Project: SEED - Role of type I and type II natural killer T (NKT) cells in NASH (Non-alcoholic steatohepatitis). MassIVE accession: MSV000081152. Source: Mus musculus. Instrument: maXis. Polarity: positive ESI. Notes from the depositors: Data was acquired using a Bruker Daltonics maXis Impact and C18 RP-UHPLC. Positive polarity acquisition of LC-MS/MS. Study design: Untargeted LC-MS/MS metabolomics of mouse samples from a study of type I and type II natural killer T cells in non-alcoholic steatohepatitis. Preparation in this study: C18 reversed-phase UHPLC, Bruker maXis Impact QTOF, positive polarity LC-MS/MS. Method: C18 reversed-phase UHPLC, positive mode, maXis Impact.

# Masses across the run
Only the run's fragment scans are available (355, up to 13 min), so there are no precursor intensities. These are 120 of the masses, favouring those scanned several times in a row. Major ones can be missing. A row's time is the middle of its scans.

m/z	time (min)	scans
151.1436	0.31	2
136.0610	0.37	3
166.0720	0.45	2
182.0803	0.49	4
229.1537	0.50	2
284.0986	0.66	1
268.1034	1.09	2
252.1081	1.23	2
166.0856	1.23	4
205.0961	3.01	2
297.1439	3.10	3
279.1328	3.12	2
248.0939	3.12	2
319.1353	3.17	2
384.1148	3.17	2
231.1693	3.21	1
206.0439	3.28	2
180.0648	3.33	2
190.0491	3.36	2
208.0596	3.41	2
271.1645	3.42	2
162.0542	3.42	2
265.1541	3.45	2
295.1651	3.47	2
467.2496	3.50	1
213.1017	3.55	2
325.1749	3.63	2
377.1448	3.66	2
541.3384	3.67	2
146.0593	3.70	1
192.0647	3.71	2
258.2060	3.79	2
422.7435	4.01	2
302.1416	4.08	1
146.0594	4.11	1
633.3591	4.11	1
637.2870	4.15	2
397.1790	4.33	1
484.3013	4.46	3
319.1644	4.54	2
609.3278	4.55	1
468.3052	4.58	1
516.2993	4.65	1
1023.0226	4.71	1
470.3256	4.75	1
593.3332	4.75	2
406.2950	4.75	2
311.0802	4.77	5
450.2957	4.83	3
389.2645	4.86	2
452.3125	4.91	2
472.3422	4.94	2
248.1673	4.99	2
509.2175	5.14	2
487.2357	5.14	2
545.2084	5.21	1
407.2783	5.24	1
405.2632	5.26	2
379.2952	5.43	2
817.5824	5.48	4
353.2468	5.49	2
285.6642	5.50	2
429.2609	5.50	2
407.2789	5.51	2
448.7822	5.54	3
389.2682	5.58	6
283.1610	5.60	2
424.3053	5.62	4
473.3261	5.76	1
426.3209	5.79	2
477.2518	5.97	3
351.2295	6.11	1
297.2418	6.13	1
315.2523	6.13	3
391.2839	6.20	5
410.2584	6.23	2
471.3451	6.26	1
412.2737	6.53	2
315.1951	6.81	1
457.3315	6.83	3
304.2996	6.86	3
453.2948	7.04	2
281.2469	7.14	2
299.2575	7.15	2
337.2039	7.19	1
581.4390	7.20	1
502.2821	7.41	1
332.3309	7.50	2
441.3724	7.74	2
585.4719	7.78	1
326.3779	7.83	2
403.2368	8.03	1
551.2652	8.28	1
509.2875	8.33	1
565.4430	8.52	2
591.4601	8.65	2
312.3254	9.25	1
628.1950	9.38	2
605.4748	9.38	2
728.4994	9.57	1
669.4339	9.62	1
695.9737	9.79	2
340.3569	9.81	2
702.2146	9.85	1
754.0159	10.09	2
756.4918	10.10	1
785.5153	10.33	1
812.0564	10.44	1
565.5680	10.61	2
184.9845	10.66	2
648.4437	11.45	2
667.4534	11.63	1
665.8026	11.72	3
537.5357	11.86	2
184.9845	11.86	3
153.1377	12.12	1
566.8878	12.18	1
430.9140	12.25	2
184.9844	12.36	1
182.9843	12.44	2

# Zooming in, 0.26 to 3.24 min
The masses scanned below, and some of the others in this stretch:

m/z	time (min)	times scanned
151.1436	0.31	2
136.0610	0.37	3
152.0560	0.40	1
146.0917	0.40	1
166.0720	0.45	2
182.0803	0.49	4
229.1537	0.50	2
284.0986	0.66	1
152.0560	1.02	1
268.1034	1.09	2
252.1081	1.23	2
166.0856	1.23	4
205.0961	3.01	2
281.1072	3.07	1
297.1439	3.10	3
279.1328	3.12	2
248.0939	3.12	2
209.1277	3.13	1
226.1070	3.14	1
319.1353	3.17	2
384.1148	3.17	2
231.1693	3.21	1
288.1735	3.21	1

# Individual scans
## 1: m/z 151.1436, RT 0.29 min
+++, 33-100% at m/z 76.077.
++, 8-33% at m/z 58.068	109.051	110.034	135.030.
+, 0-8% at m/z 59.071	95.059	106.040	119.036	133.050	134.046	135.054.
Ion formula probably C6H19N2O2+. This spectrum alone may not be enough to confirm it.

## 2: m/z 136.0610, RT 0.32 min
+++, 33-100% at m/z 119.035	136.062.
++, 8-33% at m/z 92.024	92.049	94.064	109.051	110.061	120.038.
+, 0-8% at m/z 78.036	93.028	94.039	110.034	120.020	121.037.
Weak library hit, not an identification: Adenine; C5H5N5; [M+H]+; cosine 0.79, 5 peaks. Candidate ion formulas, none certain: C5H6N5+, score 0.92. If right, neutral C5H5N5, [M+H]+. Under C5H6N5+: fragments: 119.035 C5H3N4+, 109.051 C4H5N4+, 94.039 C4H4N3+, 92.024 C4H2N3+. Losses from the precursor: NH3 to 119.035.

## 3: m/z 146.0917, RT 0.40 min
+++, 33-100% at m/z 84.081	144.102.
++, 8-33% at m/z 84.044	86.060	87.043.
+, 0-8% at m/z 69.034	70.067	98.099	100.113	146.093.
Ion formula probably C5H12N3O2+. This spectrum alone may not be enough to confirm it. Some main peaks are unassigned, so the spectrum may be mixed.

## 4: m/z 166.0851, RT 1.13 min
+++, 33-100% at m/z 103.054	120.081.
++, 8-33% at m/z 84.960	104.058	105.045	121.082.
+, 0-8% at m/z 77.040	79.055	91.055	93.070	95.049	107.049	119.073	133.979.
Best structure, with high confidence: Phenylalanine, NC(Cc1ccccc1)C(=O)O (C9H11NO2, [M+H]+).
Peaks:
  m/z 93.070 C7H9+ (piece *Cc1ccccc1)
  m/z 95.049 C6H7O+
  m/z 103.054 C8H7+
  m/z 120.081 C8H10N+ phenylalanine immonium
Possible structures for C9H11NO2 [M+H]+ (probability):
  Phenylalanine, NC(Cc1ccccc1)C(=O)O (0.92)
  something else (0.08)

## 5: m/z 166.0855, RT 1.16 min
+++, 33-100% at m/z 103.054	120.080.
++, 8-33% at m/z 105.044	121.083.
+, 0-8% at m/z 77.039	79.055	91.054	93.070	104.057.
[M+H]+, C9H11NO2, NC(Cc1ccccc1)C(=O)O, Phenylalanine [level 2].
Peaks:
  m/z 91.054 C7H7+ benzyl/tropylium
  m/z 93.070 C7H9+ (piece *Cc1ccccc1)
  m/z 103.054 C8H7+
  m/z 120.080 C8H10N+ phenylalanine immonium

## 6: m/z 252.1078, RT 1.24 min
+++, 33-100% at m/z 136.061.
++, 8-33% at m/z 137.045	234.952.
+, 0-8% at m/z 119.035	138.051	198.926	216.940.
Tentatively Deoxyadenosine, Nc1ncnc2c1ncn2C1CC(O)C(CO)O1 (C10H13N5O3, [M+H]+).
Peaks:
  m/z 136.061 C5H6N5+
  m/z 137.045 C5H5N4O+
Possible structures for C10H13N5O3 [M+H]+ (probability):
  Deoxyadenosine, Nc1ncnc2c1ncn2C1CC(O)C(CO)O1 (0.62)
  cordycepin, Nc1ncnc2c1ncn2C1OC(CO)CC1O (0.05)
  5'-deoxyadenosine, CC1OC(n2cnc3c(N)ncnc32)C(O)C1O (0.04)
  something else (0.29)

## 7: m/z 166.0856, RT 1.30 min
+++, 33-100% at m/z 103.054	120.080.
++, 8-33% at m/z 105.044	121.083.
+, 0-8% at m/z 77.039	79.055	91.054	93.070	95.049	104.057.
[M+H]+ of Phenylalanine (C9H11NO2); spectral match. NC(Cc1ccccc1)C(=O)O. Compound class: Carboxylic acids and derivatives.
Peaks:
  m/z 91.054 C7H7+ benzyl/tropylium
  m/z 93.070 C7H9+ (piece *Cc1ccccc1)
  m/z 95.049 C6H7O+
  m/z 103.054 C8H7+
  m/z 120.080 C8H10N+ phenylalanine immonium

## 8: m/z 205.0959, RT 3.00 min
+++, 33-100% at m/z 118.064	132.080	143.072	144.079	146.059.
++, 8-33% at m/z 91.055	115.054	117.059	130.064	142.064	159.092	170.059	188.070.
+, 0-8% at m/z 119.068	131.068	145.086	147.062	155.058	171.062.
[M+H]+, C11H12N2O2, NC(Cc1c[nH]c2ccccc12)C(=O)O, Tryptophan [level 2].
Peaks:
  m/z 91.055 C7H7+
  m/z 115.054 C9H7+
  m/z 118.064 C8H8N+ (piece *c1c[nH]c2ccccc12)
  m/z 130.064 C9H8N+ indolylmethyl (quinolinium)
  m/z 132.080 C9H10N+ (piece *Cc1c[nH]c2ccccc12)
  m/z 142.064 C10H8N+
  m/z 143.072 C10H9N+•
  m/z 144.079 C10H10N+
  m/z 146.059 C9H8NO+
  m/z 159.092 C10H11N2+ tryptophan immonium
  m/z 170.059 C11H8NO+
  m/z 188.070 C11H10NO2+

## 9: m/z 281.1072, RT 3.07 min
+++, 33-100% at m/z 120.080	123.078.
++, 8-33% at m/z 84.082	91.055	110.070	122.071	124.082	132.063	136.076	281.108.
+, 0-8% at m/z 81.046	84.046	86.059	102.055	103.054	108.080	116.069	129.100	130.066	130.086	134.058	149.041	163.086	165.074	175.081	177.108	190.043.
Fragments with one fitting formula: 122.071 C6H8N3+, 120.080 C8H10N+, 110.070 C5H8N3+. Possible markers: 120.080 (phenylalanine immonium).

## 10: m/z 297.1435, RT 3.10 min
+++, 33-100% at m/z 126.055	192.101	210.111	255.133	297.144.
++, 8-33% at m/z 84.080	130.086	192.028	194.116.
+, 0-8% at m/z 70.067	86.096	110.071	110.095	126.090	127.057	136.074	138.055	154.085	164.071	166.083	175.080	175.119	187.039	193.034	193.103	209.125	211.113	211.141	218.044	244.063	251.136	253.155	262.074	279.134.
Ion C14H21N2O5+, likely [M+H]+ of C14H20N2O5; structure open. Class: Carboxylic acids and derivatives.
Peaks:
  m/z 84.080 C5H10N+
  m/z 86.096 C5H12N+
  m/z 110.095 C7H12N+
  m/z 126.055 C6H8NO2+
  m/z 130.086 C6H12NO2+
  m/z 138.055 C7H8NO2+
  m/z 154.085 C8H12NO2+
  m/z 192.101 C11H14NO2+
  m/z 194.116 C11H16NO2+
  m/z 210.111 C11H16NO3+
  m/z 253.155 C13H21N2O3+
  m/z 255.133 C12H19N2O4+
  m/z 279.134 C14H19N2O4+
  m/z 297.144 C14H21N2O5+ (precursor)
Possible structures for C14H20N2O5 [M+H]+ (probability):
  CC(=O)NC(CCCCn1cc(O)c(=O)cc1C)C(=O)O (in silico) (0.07)
  CC(=O)NC(CCCCn1ccc(=O)c(O)c1C)C(=O)O (in silico) (0.05)
  CC(=O)NC(CCCCNCC(=O)c1ccco1)C(=O)O (in silico) (0.04)
  something else (0.84)

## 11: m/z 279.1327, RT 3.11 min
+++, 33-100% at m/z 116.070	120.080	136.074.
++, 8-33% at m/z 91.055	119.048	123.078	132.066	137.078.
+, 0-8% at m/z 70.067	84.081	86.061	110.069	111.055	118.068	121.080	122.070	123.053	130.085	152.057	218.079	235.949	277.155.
Comes out with scan 10, and the two masses fit one molecule, C14H20N2O5, as [M+H]+ there and [M+H-H2O]+ here. From this scan alone: Tentative: tyrosyl-proline (C14H18N2O4, [M+H]+), NC(Cc1ccc(O)cc1)C(=O)N1CCCC1C(=O)O, or a close isomer.
Peaks:
  m/z 84.081 C5H10N+
  m/z 91.055 C7H7+
  m/z 116.070 C5H10NO2+
  m/z 119.048 C8H7O+
  m/z 120.080 C8H10N+
  m/z 136.074 C8H10NO+

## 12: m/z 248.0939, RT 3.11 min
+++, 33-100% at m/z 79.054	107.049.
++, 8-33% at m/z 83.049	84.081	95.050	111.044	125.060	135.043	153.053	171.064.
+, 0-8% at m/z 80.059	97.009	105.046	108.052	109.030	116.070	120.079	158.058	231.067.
Ion formula probably C10H18NO4S+.
Peaks:
  m/z 79.054 C6H7+
  m/z 83.049 C5H7O+
  m/z 107.049 C7H7O+
  m/z 111.044 C6H7O2+
  m/z 125.060 C7H9O2+
  m/z 135.043 C8H7O2+
  m/z 153.053 C8H9O3+
  m/z 171.064 C8H11O4+
  m/z 231.067 C10H15O4S+

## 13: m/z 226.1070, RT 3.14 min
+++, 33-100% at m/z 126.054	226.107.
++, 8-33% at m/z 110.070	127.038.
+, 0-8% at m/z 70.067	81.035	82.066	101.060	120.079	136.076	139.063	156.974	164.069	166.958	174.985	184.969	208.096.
Ion formula probably C11H16NO4+. A better scan would help confirm this.
Peaks:
  m/z 82.066 C5H8N+
  m/z 101.060 C5H9O2+
  m/z 126.054 C6H8NO2+
  m/z 127.038 C6H7O3+
  m/z 208.096 C11H14NO3+
  m/z 226.107 C11H16NO4+ (precursor)

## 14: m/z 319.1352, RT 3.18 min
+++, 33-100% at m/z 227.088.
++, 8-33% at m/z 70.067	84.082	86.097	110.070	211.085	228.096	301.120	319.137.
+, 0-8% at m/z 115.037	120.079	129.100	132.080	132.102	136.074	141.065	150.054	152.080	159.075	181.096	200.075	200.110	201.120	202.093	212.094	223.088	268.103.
Fragments with one fitting formula: 159.075 C6H11N2O3+, 152.080 C7H10N3O+, 132.080 C9H10N+, 120.079 C8H10N+, 110.070 C5H8N3+, 86.097 C5H12N+.

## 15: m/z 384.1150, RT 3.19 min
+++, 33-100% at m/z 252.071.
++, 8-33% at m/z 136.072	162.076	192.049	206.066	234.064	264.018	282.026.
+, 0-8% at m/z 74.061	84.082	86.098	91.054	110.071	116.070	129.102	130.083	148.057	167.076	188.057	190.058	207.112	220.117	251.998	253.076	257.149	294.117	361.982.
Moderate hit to S-N6-succinyladenosine, C(O)C1OC(n2cnc3c(NC(CC(=O)O)C(=O)O)ncnc32)C(O)C1O; C14H17N5O8 as [M+H]+. The formula is firmer than the structure.
Peaks:
  m/z 192.049 C6H10NO6+
  m/z 252.071 C9H10N5O4+

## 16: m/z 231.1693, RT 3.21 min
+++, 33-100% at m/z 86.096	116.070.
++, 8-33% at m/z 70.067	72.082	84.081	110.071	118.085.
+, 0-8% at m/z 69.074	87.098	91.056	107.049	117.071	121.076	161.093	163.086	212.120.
Ion C11H23N2O3+, likely [M+H]+ of C11H22N2O3; structure open. Class: Carboxylic acids and derivatives. A better scan would help confirm this.
Peaks:
  m/z 84.081 C5H10N+
  m/z 86.096 C5H12N+
  m/z 107.049 C7H7O+
  m/z 116.070 C5H10NO2+
  m/z 118.085 C5H12NO2+
  m/z 121.076 C7H9N2+

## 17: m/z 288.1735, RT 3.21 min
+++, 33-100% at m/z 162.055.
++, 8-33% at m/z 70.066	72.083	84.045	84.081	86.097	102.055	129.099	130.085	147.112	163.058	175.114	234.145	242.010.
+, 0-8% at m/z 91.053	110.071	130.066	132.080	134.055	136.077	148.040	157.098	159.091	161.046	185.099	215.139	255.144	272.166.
Fragments with one fitting formula: 147.112 C6H15N2O2+, 132.080 C9H10N+, 91.053 C7H7+, 86.097 C5H12N+, 84.081 C5H10N+. Possible markers: 86.097 (leucine or isoleucine immonium), 84.081 (lysine or pipecolate immonium).

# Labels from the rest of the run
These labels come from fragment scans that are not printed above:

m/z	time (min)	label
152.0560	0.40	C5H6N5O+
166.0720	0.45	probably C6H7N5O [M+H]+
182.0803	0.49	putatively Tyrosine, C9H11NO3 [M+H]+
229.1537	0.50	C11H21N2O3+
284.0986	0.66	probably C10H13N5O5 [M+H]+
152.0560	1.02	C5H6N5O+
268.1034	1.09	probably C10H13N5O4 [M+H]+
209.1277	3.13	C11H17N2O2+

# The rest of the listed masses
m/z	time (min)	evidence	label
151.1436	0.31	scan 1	tentatively C6H19N2O2+
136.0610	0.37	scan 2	unassigned
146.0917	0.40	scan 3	tentatively C5H12N3O2+ (the spectrum may be mixed)
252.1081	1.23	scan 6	tentatively Deoxyadenosine, C10H13N5O3 [M+H]+
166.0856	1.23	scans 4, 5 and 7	Phenylalanine, C9H11NO2 [M+H]+
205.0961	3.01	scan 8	putatively Tryptophan, C11H12N2O2 [M+H]+
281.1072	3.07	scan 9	unassigned
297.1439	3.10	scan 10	probably C14H20N2O5 [M+H]+
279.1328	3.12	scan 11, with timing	tentatively tyrosyl-proline or an isomer, C14H18N2O4 [M+H]+, though it may just be [M+H-H2O]+ of the molecule that gives 297.1439 (C14H20N2O5)
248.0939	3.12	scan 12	tentatively C10H18NO4S+
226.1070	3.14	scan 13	tentatively C11H16NO4+
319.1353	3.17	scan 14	unassigned
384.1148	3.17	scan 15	tentatively S-N6-succinyladenosine or an isomer, C14H17N5O8 [M+H]+
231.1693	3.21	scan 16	probably C11H22N2O3 [M+H]+
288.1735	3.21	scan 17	unassigned